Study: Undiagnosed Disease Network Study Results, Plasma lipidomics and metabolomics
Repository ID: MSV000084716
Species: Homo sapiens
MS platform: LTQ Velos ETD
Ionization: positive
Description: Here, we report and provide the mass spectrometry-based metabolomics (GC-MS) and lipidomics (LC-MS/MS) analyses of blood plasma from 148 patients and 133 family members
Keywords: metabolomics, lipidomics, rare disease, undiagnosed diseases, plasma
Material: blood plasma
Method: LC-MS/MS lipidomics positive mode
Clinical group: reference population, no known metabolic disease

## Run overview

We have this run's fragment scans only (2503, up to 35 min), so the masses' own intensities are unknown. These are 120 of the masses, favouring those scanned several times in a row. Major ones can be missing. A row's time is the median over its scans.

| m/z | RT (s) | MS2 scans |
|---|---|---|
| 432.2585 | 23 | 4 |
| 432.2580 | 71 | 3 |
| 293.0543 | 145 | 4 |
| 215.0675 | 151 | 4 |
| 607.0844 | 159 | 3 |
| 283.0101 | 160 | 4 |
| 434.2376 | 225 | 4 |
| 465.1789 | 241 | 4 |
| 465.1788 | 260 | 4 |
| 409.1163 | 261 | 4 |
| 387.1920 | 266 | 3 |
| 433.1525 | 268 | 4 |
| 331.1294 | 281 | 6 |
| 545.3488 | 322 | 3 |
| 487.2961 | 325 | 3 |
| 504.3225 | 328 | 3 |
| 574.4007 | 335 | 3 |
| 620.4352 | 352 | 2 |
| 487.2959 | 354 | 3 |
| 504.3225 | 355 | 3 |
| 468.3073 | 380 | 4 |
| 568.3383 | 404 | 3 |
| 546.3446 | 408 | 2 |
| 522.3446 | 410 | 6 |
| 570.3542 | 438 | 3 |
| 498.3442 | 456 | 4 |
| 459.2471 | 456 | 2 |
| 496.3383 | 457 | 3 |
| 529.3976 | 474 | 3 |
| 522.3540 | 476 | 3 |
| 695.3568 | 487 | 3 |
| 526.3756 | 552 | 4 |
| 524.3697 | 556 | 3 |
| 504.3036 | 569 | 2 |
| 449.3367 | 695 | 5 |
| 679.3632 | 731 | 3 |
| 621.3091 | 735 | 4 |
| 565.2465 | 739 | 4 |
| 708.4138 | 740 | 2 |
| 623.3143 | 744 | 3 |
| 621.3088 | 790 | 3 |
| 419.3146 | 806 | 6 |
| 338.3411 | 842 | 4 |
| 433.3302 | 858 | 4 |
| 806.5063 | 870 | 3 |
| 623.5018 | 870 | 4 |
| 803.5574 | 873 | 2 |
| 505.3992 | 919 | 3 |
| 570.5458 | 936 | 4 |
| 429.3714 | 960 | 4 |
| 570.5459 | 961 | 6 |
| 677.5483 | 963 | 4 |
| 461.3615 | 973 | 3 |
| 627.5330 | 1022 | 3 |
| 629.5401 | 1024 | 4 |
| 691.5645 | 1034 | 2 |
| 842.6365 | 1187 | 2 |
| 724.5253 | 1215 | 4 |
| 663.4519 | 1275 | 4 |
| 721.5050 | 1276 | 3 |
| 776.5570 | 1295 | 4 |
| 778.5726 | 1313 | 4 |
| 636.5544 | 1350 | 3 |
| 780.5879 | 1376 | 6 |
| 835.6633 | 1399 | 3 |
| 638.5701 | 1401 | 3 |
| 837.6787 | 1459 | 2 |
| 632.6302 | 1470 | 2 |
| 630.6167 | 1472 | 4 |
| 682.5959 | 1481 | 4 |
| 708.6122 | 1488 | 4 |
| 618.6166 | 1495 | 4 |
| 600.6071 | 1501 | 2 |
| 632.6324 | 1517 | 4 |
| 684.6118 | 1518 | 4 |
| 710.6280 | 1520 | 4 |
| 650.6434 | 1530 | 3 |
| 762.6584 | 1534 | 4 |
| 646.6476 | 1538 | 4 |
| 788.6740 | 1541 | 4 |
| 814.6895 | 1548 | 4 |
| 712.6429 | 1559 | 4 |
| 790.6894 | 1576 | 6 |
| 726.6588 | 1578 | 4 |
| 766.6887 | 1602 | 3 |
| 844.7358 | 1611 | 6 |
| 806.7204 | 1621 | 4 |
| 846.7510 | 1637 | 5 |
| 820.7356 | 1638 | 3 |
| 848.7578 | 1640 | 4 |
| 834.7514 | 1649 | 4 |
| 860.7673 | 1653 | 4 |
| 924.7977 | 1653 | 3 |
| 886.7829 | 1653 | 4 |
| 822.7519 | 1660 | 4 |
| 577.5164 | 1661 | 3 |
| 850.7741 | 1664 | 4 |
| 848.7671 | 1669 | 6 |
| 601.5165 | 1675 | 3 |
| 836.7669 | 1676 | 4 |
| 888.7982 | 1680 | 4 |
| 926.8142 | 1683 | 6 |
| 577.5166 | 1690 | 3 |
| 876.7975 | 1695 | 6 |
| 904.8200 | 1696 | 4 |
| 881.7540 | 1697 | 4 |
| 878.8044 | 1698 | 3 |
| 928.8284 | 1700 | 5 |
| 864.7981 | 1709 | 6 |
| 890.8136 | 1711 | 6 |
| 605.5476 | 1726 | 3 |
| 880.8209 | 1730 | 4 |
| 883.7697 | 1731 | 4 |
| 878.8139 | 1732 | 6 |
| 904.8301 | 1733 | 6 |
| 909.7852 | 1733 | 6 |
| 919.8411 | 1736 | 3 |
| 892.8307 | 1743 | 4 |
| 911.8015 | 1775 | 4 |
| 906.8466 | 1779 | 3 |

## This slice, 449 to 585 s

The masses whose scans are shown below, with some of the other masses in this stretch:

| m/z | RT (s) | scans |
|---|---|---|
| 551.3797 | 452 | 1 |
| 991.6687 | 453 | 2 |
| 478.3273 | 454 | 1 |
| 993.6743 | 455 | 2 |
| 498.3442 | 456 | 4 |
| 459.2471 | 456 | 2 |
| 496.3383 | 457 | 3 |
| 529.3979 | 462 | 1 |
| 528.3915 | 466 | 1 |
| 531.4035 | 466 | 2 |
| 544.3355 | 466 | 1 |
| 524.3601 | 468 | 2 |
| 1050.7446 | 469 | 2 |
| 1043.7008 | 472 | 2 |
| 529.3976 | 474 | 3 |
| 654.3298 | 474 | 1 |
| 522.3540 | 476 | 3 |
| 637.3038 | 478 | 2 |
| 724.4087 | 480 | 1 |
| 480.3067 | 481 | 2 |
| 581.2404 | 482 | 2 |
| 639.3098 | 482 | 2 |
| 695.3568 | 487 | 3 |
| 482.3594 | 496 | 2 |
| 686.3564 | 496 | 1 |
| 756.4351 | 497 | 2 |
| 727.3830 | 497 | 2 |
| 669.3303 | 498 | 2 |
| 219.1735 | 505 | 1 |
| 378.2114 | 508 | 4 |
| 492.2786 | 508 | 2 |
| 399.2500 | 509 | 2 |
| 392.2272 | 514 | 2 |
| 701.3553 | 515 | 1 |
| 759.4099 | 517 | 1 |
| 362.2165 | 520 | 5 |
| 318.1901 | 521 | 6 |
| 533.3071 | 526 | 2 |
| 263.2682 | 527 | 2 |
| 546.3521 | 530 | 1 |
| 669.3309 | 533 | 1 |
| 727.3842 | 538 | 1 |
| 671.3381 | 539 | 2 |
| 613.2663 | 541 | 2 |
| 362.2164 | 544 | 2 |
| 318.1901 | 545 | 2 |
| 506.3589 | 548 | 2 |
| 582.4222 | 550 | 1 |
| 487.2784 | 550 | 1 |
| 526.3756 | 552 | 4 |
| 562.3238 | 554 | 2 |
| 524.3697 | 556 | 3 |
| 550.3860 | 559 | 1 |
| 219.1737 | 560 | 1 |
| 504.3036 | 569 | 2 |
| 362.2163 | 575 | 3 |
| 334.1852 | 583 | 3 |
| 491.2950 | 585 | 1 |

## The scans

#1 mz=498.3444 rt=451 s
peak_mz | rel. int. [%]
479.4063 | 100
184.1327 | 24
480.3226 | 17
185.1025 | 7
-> Ion formula probably C24H51NO7P+. The selected precursor is its M+2 isotope peak.

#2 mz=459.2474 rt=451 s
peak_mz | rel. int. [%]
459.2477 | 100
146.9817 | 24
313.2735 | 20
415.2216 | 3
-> Tentatively C=COP(=O)(O)OCC(O)COC(=O)CCCCCCCCCCCCCCC or a related isomer (C21H41O7P, [M+Na]+). Estimated probability 0.51. Likely class: Glycerophospholipids.
Annotated peaks: m/z 146.9817 C2H5NaO4P+; m/z 313.2735 C19H37O3+; m/z 415.2216 C19H37NaO6P+; m/z 459.2477 C21H41NaO7P+ precursor
Chance of each structure for C21H41O7P [M+Na]+: 25% C=COP(=O)(O)OCC(O)COC(=O)CCCCCCCCCCCCCCC; 10% CCCCCCCCCCCCCCCC(=O)OCC(O)COP1(=O)OCCO1 (in silico); 65% none of these

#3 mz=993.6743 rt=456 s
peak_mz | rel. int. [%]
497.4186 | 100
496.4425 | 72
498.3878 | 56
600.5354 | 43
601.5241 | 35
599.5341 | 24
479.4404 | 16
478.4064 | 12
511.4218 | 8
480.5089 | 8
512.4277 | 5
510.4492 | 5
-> Ion formula probably C48H101N2O14P2+. The selected precursor is its M+2 isotope peak. Estimated probability 0.89.

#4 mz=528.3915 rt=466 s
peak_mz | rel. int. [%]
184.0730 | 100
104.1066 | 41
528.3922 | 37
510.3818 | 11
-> Mass differences fit H2O to 510.3818. Small ions: 104.1066 C5H14NO+. Commonly read as 104.1066 (choline), though other structures fit.

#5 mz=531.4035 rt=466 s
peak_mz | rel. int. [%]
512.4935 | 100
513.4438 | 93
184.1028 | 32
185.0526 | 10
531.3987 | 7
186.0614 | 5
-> Ion formula probably C33H55O5+. A better scan would help confirm this. Much of the strong signal is not assigned to this ion.

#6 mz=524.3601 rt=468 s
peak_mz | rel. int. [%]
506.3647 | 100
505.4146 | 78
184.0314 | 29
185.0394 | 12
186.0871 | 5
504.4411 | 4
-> Composition C26H53NO7P+; not identified further. The selected precursor is its M+2 isotope peak.

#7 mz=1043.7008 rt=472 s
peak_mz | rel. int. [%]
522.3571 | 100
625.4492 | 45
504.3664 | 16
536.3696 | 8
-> Composition C52H105N2O14P2+; not identified further. A better scan would help confirm this. Much of the strong signal is not assigned to this ion.

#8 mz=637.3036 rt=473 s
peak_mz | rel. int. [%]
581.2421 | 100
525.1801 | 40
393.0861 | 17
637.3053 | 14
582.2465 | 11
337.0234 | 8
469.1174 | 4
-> Ion formula probably C33H51O8P2+. Estimated probability 0.58.
Annotated peaks: m/z 337.0234 C11H15O8P2+; m/z 393.0861 C15H23O8P2+; m/z 469.1174 C21H27O8P2+; m/z 525.1801 C25H35O8P2+; m/z 581.2421 C29H43O8P2+; m/z 637.3053 C33H51O8P2+ precursor
Chance of each structure for C33H50O8P2 [M+H]+: 47% CC(C)(C)c1ccc(OP2(=O)OCC3(CO2)COP(=O)(Oc2ccc(C(C)(C)C)cc2C(C)(C)C)OC3)c(C(C)(C)C)c1; 53% none of these

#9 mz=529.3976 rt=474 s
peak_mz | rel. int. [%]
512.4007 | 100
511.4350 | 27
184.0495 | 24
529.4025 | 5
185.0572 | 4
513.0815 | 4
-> Ion formula probably C32H53N2O4+. A better scan would help confirm this.

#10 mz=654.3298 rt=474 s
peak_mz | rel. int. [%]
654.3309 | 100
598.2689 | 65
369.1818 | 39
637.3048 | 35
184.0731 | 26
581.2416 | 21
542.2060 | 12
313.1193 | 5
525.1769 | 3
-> Ion formula probably C33H54NO8P2+. A better scan would help confirm this. Estimated probability 0.79.
Annotated peaks: m/z 184.0731 C5H15NO4P+; m/z 313.1193 C15H22O5P+; m/z 369.1818 C19H30O5P+; m/z 525.1769 C25H35O8P2+; m/z 542.2060 C25H38NO8P2+; m/z 581.2416 C29H43O8P2+; m/z 598.2689 C29H46NO8P2+; m/z 637.3048 C33H51O8P2+; m/z 654.3309 C33H54NO8P2+ precursor

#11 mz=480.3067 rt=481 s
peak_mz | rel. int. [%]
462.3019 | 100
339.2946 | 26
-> Ion formula probably C23H47NO7P+.

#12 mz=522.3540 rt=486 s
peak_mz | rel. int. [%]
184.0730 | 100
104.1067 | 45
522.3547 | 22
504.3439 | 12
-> Lipid: LPC 18:1 (C26H52NO7P, [M+H]+). Double-bond position and branching are not determined.
Annotated peaks: m/z 104.1067 C5H14NO+; m/z 184.0730 C5H15NO4P+; m/z 504.3439 C26H51NO6P+; m/z 522.3547 C26H53NO7P+ precursor

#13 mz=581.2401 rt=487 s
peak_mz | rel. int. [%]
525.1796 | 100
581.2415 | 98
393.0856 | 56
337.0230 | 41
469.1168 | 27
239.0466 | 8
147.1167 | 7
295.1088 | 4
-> Candidate ion formulas, none certain: C23H42NaO15+ 0.40; C29H43O8P2+ 0.09. Mass differences fit C4H8 to 525.1796. Small ions: 147.1167 C11H15+.

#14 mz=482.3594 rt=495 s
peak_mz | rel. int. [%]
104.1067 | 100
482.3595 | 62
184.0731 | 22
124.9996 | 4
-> Likely the lipid LPC O-16:0 (C24H52NO6P, [M+H]+). Estimated probability 0.84.
Annotated peaks: m/z 104.1067 C5H14NO+; m/z 124.9996 C2H6O4P+; m/z 184.0731 C5H15NO4P+; m/z 482.3595 C24H53NO6P+ precursor

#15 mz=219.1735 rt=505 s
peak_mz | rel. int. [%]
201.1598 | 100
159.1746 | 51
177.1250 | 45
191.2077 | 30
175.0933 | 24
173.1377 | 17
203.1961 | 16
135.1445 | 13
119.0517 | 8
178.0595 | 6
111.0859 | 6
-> Ion formula probably C15H23O+.

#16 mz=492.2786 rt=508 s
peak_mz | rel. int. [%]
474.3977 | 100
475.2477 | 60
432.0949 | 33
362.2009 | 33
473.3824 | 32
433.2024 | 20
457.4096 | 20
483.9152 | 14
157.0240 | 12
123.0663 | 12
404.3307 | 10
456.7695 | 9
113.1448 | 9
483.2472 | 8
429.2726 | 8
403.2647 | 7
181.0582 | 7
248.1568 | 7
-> Composition C23H42NO10+; not identified further. A better scan would help confirm this.

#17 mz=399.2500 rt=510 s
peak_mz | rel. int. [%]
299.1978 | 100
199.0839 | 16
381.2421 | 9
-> [M+H]+ of C18H39O7P, probably Tri(butoxyethyl)phosphate, CCCCOCCOP(=O)(OCCOCCCC)OCCOCCCC. Estimated probability 0.85. Likely class: Organic phosphoric acids and derivatives. A better scan would help confirm this.
Annotated peaks: m/z 299.1978 C13H32O5P+
Chance of each structure for C18H39O7P [M+H]+: 85% Tri(butoxyethyl)phosphate, CCCCOCCOP(=O)(OCCOCCCC)OCCOCCCC; 15% none of these

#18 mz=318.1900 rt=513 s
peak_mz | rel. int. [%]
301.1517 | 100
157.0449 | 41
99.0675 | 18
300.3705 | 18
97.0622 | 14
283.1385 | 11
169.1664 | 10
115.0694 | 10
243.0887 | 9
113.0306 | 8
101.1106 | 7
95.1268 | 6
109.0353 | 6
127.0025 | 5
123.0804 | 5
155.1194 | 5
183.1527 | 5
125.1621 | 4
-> Composition C15H28NO6+; not identified further. A better scan would help confirm this.

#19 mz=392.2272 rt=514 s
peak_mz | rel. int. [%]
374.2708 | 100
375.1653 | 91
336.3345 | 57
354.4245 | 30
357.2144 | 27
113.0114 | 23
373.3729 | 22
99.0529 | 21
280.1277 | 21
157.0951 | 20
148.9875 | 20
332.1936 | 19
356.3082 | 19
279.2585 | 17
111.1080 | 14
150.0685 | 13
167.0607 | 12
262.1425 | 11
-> Ion formula probably C18H34NO8+. A better scan would help confirm this.

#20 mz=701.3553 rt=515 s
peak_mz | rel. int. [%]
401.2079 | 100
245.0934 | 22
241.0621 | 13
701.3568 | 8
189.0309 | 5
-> Ion formula probably C35H59O10P2+. Estimated probability 0.75.
Annotated peaks: m/z 189.0309 C7H10O4P+; m/z 241.0621 C11H14O4P+; m/z 245.0934 C11H18O4P+; m/z 401.2079 C20H34O6P+; m/z 701.3568 C35H59O10P2+ precursor

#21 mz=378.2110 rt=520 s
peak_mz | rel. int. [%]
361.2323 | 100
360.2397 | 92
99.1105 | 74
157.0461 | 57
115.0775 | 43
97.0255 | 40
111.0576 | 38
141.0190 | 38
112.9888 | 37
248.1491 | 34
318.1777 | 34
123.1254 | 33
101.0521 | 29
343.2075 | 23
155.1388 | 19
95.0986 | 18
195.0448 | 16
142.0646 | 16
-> Ion formula probably C17H32NO8+. A better scan would help confirm this.

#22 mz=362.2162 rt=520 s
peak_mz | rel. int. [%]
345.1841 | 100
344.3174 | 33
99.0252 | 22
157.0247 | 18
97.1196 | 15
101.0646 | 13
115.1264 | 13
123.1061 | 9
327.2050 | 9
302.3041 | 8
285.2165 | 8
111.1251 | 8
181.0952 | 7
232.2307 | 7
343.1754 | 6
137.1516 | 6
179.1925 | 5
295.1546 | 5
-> Composition C17H32NO7+; not identified further. A better scan would help confirm this.

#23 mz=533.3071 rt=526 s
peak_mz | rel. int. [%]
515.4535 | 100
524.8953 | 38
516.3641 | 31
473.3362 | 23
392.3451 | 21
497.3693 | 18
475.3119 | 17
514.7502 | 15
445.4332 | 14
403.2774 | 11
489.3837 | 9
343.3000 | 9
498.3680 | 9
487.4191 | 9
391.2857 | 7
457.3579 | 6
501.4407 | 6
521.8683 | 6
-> Ion formula probably C28H46NaO8+. A better scan would help confirm this.

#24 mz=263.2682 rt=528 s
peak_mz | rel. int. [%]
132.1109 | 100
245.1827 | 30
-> Ion formula probably C14H35N2O2+. A better scan would help confirm this. Much of the strong signal is not assigned to this ion.

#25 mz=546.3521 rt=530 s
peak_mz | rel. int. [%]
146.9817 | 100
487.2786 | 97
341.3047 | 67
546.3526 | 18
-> Likely the lipid LPC 18:0 (C26H54NO7P, [M+Na]+). Estimated probability 0.74.
Annotated peaks: m/z 146.9817 C2H5NaO4P+; m/z 341.3047 C21H41O3+; m/z 487.2786 C23H45NaO7P+; m/z 546.3526 C26H54NNaO7P+ precursor

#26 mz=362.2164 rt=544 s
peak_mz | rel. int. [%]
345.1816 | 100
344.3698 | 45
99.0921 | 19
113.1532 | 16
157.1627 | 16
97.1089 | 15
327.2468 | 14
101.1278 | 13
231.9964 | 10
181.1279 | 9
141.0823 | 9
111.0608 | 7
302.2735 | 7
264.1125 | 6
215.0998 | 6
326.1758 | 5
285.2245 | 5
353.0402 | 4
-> Composition C17H32NO7+; not identified further. A better scan would help confirm this.

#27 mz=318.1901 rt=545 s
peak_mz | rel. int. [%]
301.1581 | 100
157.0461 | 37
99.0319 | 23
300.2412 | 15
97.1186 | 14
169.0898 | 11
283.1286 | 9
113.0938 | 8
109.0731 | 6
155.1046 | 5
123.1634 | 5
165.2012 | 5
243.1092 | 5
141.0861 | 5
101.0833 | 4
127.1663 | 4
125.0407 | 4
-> Composition C15H28NO6+; not identified further. A better scan would help confirm this. Much of the strong signal is not assigned to this ion.

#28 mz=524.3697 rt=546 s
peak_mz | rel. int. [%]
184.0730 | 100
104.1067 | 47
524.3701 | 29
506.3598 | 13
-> [M+H]+ of LPC 18:0, C26H54NO7P (rule-based lipid annotation).
Annotated peaks: m/z 104.1067 C5H14NO+; m/z 184.0730 C5H15NO4P+; m/z 506.3598 C26H53NO6P+; m/z 524.3701 C26H55NO7P+ precursor

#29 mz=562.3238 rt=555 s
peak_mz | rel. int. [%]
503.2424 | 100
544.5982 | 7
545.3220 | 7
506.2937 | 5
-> Elutes with scan 28, and the two masses fit one molecule, C26H54NO7P, as [M+H]+ there and [M+K]+ here. The ion is then C26H54KNO7P+.

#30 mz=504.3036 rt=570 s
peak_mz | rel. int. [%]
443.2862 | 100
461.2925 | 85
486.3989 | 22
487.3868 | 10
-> Ion formula probably C23H48NNaO7P+. A better scan would help confirm this.

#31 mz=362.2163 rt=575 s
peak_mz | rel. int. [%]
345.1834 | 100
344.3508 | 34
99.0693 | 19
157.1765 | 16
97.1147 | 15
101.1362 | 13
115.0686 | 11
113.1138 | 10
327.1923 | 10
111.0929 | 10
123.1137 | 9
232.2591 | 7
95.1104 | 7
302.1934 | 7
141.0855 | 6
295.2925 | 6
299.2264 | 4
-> Composition C17H32NO7+; not identified further. A better scan would help confirm this.

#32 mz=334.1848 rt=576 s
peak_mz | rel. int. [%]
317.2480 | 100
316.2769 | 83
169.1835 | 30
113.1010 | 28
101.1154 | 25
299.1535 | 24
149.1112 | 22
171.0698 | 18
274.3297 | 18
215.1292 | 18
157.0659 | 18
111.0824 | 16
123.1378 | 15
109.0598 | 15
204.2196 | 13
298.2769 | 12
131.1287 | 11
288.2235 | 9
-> Composition C15H28NO7+; not identified further. A better scan would help confirm this.

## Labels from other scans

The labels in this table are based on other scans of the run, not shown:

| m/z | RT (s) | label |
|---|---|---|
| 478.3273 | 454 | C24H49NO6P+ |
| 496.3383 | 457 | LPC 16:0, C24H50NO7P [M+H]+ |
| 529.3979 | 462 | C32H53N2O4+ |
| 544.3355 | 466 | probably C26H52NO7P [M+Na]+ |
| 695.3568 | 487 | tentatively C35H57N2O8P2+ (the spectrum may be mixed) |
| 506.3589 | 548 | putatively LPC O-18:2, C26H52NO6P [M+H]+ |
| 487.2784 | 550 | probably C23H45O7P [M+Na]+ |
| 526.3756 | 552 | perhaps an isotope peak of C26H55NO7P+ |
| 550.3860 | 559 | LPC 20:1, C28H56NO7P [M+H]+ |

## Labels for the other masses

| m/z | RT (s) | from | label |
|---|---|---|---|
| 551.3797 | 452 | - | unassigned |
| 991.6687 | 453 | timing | probably [2M+H]+ of the molecule that gives 496.3383 (LPC 16:0) |
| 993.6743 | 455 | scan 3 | perhaps an isotope peak of C48H101N2O14P2+ |
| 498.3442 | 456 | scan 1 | perhaps an isotope peak of C24H51NO7P+ |
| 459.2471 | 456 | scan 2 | tentatively C=COP(=O)(O)OCC(O)COC(=O)CCCCCCCCCCCCCCC or an isomer, C21H41O7P [M+Na]+ |
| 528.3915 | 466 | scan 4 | unassigned |
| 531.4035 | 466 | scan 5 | tentatively C33H55O5+ (the spectrum may be mixed) |
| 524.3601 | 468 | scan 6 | perhaps an isotope peak of C26H53NO7P+ |
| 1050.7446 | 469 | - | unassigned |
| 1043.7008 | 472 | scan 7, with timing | probably [2M+H]+ of the molecule that gives 522.3540 (LPC 18:1) |
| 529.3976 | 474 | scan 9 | tentatively C32H53N2O4+ |
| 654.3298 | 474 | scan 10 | tentatively C33H54NO8P2+ |
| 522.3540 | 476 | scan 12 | LPC 18:1, C26H52NO7P [M+H]+ |
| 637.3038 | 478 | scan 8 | tentatively C33H51O8P2+ |
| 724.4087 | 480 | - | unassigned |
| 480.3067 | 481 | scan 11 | tentatively C23H47NO7P+ |
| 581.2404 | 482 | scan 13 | unassigned |
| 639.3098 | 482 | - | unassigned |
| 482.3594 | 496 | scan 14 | likely LPC O-16:0, C24H52NO6P [M+H]+ |
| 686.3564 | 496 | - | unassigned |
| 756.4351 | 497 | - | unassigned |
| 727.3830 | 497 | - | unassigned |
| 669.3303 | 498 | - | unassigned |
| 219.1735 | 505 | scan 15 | tentatively C15H23O+ |
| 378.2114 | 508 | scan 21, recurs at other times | tentatively C17H32NO8+ (perhaps background, or a peak's tail) |
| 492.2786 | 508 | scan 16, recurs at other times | probably C23H42NO10+ (perhaps background, or a peak's tail) |
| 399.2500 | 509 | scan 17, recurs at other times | likely Tri(butoxyethyl)phosphate, C18H39O7P [M+H]+, usually a lab contaminant (perhaps background, or a peak's tail) |
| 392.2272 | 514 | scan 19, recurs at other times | tentatively C18H34NO8+ (perhaps background, or a peak's tail) |
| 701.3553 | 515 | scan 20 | tentatively C35H59O10P2+ |
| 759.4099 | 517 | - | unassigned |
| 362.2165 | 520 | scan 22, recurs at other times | probably C17H32NO7+ (perhaps background, or a peak's tail) |
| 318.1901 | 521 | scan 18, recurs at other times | probably C15H28NO6+ (perhaps background, or a peak's tail) |
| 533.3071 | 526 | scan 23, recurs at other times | tentatively C28H46NaO8+ (perhaps background, or a peak's tail) |
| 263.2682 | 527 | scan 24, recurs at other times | tentatively C14H35N2O2+ (the spectrum may be mixed) (perhaps background, or a peak's tail) |
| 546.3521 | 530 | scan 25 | likely LPC 18:0, C26H54NO7P [M+Na]+ |
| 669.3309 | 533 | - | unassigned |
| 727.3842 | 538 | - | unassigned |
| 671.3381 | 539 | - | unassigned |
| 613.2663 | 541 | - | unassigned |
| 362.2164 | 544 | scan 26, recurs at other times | probably C17H32NO7+ (perhaps background, or a peak's tail) |
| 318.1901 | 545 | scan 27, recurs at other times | probably C15H28NO6+ (the spectrum may be mixed) (perhaps background, or a peak's tail) |
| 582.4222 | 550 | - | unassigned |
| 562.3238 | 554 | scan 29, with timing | probably [M+K]+ of the molecule that gives 524.3697 (LPC 18:0) |
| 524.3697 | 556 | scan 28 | LPC 18:0, C26H54NO7P [M+H]+ |
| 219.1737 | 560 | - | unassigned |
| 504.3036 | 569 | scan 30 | tentatively C23H48NNaO7P+ |
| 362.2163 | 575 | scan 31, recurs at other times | probably C17H32NO7+ (perhaps background, or a peak's tail) |
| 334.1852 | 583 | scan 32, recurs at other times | probably C15H28NO7+ (perhaps background, or a peak's tail) |
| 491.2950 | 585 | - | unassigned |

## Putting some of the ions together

- At 457 s, 2 masses probably come from one molecule, LPC 16:0 (C24H50NO7P): 496.3383 [M+H]+ and 991.6687 [2M+H]+.
- At 476 s, 2 masses probably come from one molecule, LPC 18:1 (C26H52NO7P): 522.3540 [M+H]+ and 1043.7008 [2M+H]+.
- At 556 s, 2 masses probably come from one molecule, LPC 18:0 (C26H54NO7P): 524.3697 [M+H]+ and 562.3238 [M+K]+.